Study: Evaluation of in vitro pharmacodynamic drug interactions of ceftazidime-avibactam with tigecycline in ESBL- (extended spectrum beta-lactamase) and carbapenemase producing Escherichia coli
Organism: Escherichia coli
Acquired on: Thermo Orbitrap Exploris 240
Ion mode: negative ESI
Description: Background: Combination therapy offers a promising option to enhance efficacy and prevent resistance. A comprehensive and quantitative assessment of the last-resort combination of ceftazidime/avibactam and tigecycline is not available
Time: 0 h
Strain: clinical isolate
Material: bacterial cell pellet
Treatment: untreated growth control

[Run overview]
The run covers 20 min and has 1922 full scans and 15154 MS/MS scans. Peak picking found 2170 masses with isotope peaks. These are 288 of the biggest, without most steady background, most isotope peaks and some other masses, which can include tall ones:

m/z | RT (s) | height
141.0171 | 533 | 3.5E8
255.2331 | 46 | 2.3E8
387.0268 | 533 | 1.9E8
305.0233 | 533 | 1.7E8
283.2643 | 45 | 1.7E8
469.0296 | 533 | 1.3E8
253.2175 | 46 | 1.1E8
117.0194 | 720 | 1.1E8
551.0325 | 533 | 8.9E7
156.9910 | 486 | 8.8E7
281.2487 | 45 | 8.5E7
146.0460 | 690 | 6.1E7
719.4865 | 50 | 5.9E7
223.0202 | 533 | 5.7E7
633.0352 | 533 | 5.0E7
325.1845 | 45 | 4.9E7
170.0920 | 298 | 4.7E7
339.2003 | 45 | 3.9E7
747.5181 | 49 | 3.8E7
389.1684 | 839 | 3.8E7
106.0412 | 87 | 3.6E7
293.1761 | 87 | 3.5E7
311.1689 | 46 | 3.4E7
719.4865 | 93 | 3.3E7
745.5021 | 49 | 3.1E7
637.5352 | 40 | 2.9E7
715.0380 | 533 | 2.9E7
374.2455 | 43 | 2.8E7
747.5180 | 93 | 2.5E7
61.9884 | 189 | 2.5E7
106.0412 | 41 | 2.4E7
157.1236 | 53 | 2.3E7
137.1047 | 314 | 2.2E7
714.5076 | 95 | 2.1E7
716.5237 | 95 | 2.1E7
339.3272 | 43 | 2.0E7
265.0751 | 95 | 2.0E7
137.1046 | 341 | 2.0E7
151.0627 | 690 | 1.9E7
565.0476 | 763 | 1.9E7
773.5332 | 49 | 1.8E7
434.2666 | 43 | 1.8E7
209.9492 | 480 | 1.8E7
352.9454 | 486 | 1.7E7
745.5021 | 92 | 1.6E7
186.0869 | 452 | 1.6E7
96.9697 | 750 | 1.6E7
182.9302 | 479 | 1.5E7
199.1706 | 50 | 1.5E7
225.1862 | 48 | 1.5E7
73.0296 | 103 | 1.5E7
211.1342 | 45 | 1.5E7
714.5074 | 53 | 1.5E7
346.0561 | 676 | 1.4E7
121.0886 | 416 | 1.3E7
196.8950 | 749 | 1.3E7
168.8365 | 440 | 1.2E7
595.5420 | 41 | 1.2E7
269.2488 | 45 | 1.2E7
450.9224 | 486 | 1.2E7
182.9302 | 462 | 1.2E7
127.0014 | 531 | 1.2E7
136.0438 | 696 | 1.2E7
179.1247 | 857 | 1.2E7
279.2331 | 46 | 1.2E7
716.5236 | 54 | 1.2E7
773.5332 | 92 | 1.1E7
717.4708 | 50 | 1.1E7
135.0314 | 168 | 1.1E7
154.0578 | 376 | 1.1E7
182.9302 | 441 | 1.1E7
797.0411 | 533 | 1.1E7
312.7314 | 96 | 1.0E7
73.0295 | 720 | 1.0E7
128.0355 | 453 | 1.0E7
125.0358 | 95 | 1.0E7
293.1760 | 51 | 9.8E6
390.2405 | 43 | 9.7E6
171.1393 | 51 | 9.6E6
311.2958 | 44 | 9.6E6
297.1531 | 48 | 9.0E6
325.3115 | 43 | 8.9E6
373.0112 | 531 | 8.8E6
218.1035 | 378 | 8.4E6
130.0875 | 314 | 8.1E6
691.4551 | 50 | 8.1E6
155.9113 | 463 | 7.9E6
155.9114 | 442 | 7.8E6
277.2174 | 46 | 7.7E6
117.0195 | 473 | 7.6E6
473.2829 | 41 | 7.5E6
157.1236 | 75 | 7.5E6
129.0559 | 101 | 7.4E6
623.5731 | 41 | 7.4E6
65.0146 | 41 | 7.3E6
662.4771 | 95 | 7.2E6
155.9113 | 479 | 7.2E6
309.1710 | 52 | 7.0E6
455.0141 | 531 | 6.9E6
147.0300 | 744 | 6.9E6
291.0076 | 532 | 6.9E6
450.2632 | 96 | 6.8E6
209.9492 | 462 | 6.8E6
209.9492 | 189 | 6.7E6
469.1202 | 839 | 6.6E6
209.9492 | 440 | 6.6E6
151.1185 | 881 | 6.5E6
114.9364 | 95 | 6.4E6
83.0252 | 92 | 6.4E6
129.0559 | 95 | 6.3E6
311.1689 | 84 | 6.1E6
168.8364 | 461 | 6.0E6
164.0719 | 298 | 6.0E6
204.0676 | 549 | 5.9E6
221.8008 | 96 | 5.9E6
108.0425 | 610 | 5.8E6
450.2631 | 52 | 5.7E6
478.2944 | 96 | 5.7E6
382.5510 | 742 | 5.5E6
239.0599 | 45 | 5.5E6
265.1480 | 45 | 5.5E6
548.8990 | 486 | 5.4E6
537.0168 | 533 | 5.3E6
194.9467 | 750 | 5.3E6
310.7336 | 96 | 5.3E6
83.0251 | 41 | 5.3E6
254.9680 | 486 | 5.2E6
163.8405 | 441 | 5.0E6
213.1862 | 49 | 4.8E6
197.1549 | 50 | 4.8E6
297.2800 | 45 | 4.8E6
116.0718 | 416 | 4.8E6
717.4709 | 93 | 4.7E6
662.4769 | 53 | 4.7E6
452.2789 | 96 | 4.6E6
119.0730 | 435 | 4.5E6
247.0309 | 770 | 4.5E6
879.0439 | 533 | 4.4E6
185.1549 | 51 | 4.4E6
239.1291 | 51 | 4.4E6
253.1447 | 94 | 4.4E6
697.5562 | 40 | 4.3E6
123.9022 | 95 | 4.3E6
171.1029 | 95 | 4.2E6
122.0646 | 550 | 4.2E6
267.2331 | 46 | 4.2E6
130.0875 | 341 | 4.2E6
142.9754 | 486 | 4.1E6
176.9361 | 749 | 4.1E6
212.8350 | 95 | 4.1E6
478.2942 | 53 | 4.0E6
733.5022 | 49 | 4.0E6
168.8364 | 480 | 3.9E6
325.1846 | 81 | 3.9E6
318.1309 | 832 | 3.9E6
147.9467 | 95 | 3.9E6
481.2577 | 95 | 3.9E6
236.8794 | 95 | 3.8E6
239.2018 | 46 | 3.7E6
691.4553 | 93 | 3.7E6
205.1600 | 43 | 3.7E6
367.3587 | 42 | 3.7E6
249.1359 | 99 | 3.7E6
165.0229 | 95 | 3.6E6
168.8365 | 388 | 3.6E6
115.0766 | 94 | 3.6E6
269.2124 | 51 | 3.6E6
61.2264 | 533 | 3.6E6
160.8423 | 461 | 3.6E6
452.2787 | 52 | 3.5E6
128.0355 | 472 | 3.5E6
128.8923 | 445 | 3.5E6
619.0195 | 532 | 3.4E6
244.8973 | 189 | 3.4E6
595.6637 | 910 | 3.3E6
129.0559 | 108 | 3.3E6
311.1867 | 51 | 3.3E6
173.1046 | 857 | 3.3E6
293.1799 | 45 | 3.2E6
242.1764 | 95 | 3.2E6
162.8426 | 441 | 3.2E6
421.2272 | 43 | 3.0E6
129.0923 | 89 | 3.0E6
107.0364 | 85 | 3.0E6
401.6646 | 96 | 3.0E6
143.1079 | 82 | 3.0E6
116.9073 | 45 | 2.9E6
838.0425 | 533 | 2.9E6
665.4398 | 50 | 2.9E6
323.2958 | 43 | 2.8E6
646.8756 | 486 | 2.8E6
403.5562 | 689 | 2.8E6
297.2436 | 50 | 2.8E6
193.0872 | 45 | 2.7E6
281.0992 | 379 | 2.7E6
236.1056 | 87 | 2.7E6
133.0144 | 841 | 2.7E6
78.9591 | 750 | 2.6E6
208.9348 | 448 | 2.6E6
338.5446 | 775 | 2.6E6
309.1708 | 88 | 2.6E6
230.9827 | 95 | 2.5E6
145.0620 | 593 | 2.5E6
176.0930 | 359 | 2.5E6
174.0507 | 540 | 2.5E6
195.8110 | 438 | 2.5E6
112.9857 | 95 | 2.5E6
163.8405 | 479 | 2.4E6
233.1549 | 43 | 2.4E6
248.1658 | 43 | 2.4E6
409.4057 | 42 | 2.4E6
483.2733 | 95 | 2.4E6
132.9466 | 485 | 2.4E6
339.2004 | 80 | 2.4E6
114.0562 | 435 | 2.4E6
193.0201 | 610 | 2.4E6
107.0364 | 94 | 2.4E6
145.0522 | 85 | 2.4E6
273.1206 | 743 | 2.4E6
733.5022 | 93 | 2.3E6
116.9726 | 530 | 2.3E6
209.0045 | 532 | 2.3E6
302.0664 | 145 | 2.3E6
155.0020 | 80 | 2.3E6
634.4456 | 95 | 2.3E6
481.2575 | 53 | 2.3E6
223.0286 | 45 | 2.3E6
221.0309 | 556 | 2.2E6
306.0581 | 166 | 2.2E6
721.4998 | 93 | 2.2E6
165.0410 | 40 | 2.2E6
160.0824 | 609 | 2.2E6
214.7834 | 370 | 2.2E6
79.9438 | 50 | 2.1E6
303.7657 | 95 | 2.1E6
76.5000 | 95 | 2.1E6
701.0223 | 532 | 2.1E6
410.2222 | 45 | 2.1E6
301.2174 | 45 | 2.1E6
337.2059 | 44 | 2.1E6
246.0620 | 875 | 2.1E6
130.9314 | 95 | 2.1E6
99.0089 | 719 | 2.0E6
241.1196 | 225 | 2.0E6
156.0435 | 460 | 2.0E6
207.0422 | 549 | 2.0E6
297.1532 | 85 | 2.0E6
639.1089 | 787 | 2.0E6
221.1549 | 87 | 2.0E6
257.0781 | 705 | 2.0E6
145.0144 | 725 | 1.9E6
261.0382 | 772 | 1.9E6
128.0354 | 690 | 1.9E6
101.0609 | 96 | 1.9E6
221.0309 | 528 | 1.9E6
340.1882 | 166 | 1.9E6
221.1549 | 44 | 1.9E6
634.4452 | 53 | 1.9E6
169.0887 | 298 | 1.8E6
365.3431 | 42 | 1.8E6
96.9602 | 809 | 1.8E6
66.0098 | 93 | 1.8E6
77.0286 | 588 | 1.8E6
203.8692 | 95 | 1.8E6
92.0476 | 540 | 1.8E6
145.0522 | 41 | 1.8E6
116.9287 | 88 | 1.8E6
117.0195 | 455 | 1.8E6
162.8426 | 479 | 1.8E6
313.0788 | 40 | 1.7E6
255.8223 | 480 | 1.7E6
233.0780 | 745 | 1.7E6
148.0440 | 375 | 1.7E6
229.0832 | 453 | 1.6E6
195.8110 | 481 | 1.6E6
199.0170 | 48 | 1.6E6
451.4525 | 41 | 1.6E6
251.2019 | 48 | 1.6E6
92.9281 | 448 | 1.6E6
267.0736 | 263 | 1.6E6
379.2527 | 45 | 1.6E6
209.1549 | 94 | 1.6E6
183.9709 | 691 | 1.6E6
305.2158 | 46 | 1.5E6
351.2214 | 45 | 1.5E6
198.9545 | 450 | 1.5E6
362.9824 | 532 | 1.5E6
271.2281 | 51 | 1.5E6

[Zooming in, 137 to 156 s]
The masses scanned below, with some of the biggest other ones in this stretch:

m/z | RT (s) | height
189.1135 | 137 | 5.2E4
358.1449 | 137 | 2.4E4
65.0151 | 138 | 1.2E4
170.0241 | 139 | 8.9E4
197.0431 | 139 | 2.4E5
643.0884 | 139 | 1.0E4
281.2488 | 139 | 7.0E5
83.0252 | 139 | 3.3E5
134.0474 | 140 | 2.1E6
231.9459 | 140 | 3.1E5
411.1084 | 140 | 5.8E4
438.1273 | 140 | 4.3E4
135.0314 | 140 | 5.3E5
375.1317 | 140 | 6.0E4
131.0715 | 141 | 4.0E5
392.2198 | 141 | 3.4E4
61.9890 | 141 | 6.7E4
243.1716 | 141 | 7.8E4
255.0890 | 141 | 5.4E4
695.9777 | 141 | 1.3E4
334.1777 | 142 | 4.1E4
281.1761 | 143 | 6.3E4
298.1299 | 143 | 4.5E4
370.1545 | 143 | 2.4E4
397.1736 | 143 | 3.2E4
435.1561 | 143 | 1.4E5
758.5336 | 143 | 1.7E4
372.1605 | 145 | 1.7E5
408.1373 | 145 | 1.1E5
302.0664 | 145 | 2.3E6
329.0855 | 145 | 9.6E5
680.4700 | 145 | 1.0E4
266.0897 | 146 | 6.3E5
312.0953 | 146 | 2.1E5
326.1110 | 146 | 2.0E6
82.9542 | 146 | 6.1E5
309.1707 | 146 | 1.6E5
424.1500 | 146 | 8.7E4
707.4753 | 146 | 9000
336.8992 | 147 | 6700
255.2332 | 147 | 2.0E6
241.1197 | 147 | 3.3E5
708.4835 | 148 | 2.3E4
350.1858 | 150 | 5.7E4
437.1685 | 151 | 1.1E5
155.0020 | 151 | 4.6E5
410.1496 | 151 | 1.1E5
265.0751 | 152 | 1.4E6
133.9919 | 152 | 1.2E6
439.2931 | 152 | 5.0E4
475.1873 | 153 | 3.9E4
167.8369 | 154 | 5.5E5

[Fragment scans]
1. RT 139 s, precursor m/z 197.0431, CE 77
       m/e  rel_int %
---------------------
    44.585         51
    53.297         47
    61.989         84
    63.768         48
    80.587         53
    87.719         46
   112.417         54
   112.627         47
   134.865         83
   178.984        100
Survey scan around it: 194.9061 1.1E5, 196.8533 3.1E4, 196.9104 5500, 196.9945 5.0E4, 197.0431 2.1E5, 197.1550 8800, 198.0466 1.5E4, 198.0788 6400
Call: Reads as inorganic or metal-containing ion. A better scan would help confirm this.

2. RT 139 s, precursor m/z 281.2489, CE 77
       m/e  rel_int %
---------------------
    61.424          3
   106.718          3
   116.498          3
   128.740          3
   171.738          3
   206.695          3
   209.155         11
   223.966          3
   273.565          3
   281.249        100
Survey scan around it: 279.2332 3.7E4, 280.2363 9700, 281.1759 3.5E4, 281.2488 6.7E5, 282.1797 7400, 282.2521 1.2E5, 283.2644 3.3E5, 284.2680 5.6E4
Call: Ion formula C18H33O2-; adduct and structure open. A better scan would help confirm this.

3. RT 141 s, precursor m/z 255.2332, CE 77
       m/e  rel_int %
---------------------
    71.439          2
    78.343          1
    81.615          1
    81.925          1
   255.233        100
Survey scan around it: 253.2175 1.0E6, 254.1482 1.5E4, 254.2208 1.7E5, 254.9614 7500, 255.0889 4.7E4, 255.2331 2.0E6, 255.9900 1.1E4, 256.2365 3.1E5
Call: Ion formula C16H31O2-; adduct and structure open. A better scan would help confirm this.

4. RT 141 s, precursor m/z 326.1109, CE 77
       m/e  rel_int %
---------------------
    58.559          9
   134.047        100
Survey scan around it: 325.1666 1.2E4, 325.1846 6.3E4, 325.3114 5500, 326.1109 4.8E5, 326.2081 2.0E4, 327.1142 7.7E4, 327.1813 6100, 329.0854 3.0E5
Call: Tentatively Adenosine, Nc1ncnc2c1ncn2C1OC(CO)C(O)C1O (C10H13N5O4, [M+CH3COO]-). Likely class: Purine nucleosides. A better scan would help confirm this.
Peak assignments: 134.047: C5H4N5- loss of C7H12O6
Possible structures for C10H13N5O4 [M+CH3COO]- (probability): Adenosine, Nc1ncnc2c1ncn2C1OC(CO)C(O)C1O: 67%; none of these: 33%

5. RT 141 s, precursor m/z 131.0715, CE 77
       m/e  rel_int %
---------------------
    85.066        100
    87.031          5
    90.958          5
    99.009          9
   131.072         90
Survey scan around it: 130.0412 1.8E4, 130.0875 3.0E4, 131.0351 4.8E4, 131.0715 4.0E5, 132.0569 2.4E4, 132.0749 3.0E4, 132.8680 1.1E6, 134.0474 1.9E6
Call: Ion formula C6H11O3-; adduct and structure open.
Peak assignments: 85.066: C5H9O- loss of CH2O2; 131.072: precursor

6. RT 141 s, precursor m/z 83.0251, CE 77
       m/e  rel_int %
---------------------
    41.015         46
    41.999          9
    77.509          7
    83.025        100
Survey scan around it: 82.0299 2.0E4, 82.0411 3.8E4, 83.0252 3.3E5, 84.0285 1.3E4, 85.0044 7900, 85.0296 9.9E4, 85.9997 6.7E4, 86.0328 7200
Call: Likely formula C3H4N2O ([M-H]-, ion C3H3N2O-).
Peak assignments: 41.999: CNO- loss of C2H3N; 83.025: precursor
Possible structures for C3H4N2O [M-H]- (probability): N-cyanoacetamide, CC(=O)NC#N: 35%; none of these: 65%

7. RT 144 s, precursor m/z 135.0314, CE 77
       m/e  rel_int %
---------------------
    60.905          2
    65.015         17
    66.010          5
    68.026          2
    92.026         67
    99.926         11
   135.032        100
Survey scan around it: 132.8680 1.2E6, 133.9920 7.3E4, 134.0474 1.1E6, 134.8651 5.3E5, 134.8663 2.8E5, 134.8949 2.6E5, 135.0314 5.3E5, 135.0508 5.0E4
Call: Ion formula C5H3N4O-; adduct and structure open. Likely class: Imidazopyrimidines. A better scan would help confirm this. The spectrum may be mixed.
Peak assignments: 65.015: C3HN2- loss of C2H2N2O; 92.026: C4H2N3- loss of HNCO; 135.032: precursor

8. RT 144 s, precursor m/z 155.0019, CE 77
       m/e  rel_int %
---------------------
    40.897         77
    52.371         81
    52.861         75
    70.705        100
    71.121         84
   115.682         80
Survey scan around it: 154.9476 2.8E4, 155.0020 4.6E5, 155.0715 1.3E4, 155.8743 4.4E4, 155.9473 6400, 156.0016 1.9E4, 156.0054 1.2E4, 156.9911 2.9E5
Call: Tentative composition C3H7O5S-. A better scan would help confirm this. Much of the strong signal is not assigned to this ion.

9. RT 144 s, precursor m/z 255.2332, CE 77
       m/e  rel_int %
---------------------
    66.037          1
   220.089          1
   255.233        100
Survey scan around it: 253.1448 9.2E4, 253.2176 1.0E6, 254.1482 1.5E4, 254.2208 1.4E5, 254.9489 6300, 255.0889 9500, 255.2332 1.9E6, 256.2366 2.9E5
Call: Ion formula C16H31O2-; adduct and structure open. A better scan would help confirm this.

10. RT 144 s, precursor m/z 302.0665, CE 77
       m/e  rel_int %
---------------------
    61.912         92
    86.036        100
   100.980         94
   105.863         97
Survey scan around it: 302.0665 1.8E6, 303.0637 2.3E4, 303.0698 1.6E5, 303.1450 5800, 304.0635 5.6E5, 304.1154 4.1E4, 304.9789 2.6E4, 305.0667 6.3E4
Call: Comes out with scan 4, and the two masses fit one molecule, C10H13N5O4, as [M+CH3COO]- there and [M+Cl]- here. Tentatively Adenosine, Nc1ncnc2c1ncn2C1OC(CO)C(O)C1O or a related isomer (C10H13N5O4, [M+Cl]-).
Peak assignments: 100.980: C4H2ClO-
Possible structures for C10H13N5O4 [M+Cl]- (probability): Adenosine, Nc1ncnc2c1ncn2C1OC(CO)C(O)C1O: 41%; none of these: 59%

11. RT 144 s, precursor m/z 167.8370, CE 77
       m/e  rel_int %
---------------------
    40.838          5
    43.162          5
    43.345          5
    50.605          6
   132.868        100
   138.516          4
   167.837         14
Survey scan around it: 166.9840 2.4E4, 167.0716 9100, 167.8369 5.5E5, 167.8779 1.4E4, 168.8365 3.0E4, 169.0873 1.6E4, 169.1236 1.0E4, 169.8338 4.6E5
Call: Reads as inorganic or metal-containing ion. A better scan would help confirm this.

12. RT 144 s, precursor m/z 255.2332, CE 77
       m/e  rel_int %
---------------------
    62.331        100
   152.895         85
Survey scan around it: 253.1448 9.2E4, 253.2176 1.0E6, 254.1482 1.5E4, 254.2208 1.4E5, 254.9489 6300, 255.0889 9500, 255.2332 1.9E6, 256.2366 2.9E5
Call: Tentative composition C16H31O2-. A better scan would help confirm this. Much of the strong signal is not assigned to this ion.

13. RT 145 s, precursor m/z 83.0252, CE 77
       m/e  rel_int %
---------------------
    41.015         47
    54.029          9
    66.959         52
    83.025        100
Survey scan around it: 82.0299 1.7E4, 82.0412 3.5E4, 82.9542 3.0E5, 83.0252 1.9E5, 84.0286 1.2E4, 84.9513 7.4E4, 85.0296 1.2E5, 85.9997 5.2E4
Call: Ion formula C3H3N2O-; adduct and structure open. The spectrum may be mixed.

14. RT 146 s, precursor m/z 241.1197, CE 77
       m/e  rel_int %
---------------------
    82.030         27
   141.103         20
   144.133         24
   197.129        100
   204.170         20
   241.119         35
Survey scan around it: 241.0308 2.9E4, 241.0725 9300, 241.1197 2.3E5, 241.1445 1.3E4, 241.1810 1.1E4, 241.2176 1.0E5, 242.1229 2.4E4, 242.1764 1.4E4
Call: Likely formula C11H18N2O4 ([M-H]-, ion C11H17N2O4-).
Peak assignments: 82.030: C4H4NO- loss of C7H13NO3; 141.103: C7H13N2O- loss of C4H4O3; 197.129: C10H17N2O2- loss of CO2; 241.119: precursor
Possible structures for C11H18N2O4 [M-H]- (probability): Pyroglutamylleucine, CC(C)CC(NC(=O)C1CCC(=O)N1)C(=O)O: 47%; PyroglutamylIsoleucine, CCC(C)C(NC(=O)C1CCC(=O)N1)C(=O)O: 9%; none of these: 44%

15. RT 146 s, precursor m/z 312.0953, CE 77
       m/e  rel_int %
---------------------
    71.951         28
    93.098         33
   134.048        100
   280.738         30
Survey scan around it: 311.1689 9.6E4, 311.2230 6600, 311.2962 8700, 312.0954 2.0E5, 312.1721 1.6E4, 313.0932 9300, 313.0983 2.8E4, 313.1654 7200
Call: Appears at about the same time as scan 4, and the two masses fit one molecule, C10H13N5O4, as [M+CH3COO]- there and [M+HCOO]- here. So this ion is probably C11H14N5O6-.
Peak assignments: 134.048: C5H4N5- loss of C6H10O6

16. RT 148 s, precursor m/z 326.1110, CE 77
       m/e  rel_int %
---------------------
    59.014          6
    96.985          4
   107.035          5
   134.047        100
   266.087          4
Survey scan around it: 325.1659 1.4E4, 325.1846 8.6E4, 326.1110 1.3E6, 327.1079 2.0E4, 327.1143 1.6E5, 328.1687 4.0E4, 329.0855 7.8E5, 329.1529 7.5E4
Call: Likely Adenosine, Nc1ncnc2c1ncn2C1OC(CO)C(O)C1O (C10H13N5O4, [M+CH3COO]-). Likely class: Purine nucleosides.
Peak assignments: 59.014: C2H3O2-; 107.035: C3H7O4-; 134.047: C5H4N5- deprotonated adenine
Possible structures for C10H13N5O4 [M+CH3COO]- (probability): Adenosine, Nc1ncnc2c1ncn2C1OC(CO)C(O)C1O: 72%; none of these: 28%

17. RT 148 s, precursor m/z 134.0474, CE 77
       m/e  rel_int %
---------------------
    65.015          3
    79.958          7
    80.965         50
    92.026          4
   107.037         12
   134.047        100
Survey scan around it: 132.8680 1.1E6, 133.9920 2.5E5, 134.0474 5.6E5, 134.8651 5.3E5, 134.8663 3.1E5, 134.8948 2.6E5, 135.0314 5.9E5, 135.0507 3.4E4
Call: Ion formula C5H4N5-; adduct and structure open. May be an in-source fragment.

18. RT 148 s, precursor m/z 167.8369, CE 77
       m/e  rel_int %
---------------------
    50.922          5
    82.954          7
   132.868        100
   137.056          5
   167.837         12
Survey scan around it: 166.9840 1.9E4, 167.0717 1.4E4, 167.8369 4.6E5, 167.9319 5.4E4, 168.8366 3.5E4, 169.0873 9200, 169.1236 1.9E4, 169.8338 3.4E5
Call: Reads as inorganic or metal-containing ion.

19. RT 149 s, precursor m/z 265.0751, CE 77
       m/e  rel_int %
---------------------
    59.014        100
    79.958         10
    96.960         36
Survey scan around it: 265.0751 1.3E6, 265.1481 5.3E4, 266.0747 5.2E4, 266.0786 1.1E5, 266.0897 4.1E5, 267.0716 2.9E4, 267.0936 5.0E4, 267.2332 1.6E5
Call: Likely formula C10H18O6S ([M-H]-, ion C10H17O6S-). A better scan would help confirm this.
Peak assignments: 59.014: C2H3O2-; 96.960: HO4S- loss of C10H16O2

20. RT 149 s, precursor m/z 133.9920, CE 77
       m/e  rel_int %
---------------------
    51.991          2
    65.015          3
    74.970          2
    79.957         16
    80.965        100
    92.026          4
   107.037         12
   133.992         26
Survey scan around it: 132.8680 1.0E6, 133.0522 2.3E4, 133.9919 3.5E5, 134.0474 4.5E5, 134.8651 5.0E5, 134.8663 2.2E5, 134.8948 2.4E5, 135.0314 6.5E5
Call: Likely 2-cyanoethanesulfonic acid, N#CCCS(=O)(=O)O (C3H5NO3S, [M-H]-). Likely class: Organic sulfonic acids and derivatives. The spectrum may be mixed.
Peak assignments: 80.965: HO3S- loss of C3H3N; 133.992: precursor
Possible structures for C3H5NO3S [M-H]- (probability): 2-cyanoethanesulfonic acid, N#CCCS(=O)(=O)O: 78%; none of these: 22%

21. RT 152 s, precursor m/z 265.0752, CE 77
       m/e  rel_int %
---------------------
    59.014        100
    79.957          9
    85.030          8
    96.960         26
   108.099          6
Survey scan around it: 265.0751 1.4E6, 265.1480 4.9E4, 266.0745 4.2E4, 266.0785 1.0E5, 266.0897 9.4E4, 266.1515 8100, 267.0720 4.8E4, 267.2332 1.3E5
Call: Ion formula C10H17O6S-; adduct and structure open. A better scan would help confirm this.
Peak assignments: 59.014: C2H3O2-; 85.030: C4H5O2- loss of C6H12O4S; 96.960: HO4S- loss of C10H16O2

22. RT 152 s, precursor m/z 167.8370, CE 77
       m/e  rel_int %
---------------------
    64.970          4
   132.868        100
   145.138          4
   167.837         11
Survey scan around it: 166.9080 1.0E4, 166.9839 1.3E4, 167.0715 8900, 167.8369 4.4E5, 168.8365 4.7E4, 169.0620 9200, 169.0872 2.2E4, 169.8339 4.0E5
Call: Reads as inorganic or metal-containing ion. A better scan would help confirm this.

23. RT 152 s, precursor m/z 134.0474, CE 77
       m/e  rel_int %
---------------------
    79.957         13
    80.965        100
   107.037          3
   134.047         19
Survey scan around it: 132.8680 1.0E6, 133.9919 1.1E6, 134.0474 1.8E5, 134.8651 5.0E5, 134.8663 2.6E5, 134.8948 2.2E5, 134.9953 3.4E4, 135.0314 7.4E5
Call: Ion formula C5H4N5-; adduct and structure open. A better scan would help confirm this. Much of the strong signal is not assigned to this ion. The spectrum may be mixed.

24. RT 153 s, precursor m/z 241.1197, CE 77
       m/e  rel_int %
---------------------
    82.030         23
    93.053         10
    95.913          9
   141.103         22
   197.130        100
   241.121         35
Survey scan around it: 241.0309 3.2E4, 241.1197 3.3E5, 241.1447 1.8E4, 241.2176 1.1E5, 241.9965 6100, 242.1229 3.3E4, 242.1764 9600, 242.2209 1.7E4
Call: Likely formula C11H18N2O4 ([M-H]-, ion C11H17N2O4-).
Peak assignments: 82.030: C4H4NO- loss of C7H13NO3; 141.103: C7H13N2O- loss of C4H4O3; 197.130: C10H17N2O2- loss of CO2; 241.121: precursor
Possible structures for C11H18N2O4 [M-H]- (probability): Pyroglutamylleucine, CC(C)CC(NC(=O)C1CCC(=O)N1)C(=O)O: 35%; PyroglutamylIsoleucine, CCC(C)C(NC(=O)C1CCC(=O)N1)C(=O)O: 16%; none of these: 49%

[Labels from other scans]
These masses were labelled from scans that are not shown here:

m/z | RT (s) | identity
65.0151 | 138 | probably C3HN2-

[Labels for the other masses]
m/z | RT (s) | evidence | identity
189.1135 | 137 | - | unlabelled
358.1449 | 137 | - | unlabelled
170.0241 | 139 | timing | probably [M+Cl]- of the molecule that gives 134.0474 (C5H5N5)
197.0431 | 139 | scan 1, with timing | probably [M+NO3]- of the molecule that gives 134.0474 (C5H5N5)
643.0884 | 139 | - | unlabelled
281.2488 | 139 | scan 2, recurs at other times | probably C18H33O2- (perhaps background, or a peak's tail)
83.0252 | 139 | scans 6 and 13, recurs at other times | probably C3H4N2O [M-H]- (perhaps background, or a peak's tail)
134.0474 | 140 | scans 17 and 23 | probably C5H4N5-, which with 170.0241 and 197.0431 fits [M-H]- of C5H5N5
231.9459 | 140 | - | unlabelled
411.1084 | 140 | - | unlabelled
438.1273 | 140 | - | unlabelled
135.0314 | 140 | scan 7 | probably C5H3N4O- (the spectrum may be mixed)
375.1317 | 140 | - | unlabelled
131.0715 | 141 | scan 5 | C6H11O3-
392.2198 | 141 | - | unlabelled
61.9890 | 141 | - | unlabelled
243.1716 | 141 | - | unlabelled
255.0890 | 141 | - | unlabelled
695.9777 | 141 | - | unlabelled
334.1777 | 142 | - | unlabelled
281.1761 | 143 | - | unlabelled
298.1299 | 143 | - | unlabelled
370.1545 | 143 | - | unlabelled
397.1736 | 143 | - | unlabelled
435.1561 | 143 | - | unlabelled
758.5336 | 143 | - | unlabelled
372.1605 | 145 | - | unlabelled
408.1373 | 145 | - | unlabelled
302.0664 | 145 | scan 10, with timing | probably [M+Cl]- of the molecule that gives 326.1110 (likely Adenosine)
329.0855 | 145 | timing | probably [M+NO3]- of the molecule that gives 326.1110 (likely Adenosine)
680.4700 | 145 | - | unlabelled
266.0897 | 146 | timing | probably [M-H]- of the molecule that gives 326.1110 (likely Adenosine)
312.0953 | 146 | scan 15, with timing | probably [M+HCOO]- of the molecule that gives 326.1110 (likely Adenosine)
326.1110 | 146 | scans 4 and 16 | likely Adenosine, C10H13N5O4 [M+CH3COO]-
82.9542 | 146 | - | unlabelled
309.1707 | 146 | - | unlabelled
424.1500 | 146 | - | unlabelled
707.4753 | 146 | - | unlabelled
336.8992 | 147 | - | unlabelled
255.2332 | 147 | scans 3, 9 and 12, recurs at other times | probably C16H31O2- (perhaps background, or a peak's tail)
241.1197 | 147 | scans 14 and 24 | probably C11H18N2O4 [M-H]-
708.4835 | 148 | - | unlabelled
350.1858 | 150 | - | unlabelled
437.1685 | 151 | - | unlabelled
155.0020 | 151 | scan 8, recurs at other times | tentatively C3H7O5S- (the spectrum may be mixed) (perhaps background, or a peak's tail)
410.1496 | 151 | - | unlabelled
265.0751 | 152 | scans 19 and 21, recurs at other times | probably C10H18O6S [M-H]- (perhaps background, or a peak's tail)
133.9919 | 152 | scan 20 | likely 2-cyanoethanesulfonic acid, C3H5NO3S [M-H]- (the spectrum may be mixed)
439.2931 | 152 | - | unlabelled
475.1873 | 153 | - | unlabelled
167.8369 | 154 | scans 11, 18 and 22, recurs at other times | probably an inorganic or metal-containing ion (perhaps background, or a peak's tail)

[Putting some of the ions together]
- At 140 s, 3 masses probably come from one molecule, C5H5N5: 134.0474 [M-H]-, 170.0241 [M+Cl]- and 197.0431 [M+NO3]-.
- At 146 s, 5 masses probably come from one molecule, likely Adenosine (C10H13N5O4): 326.1110 [M+CH3COO]-, 266.0897 [M-H]-, 312.0953 [M+HCOO]-, 302.0664 [M+Cl]- and 329.0855 [M+NO3]-.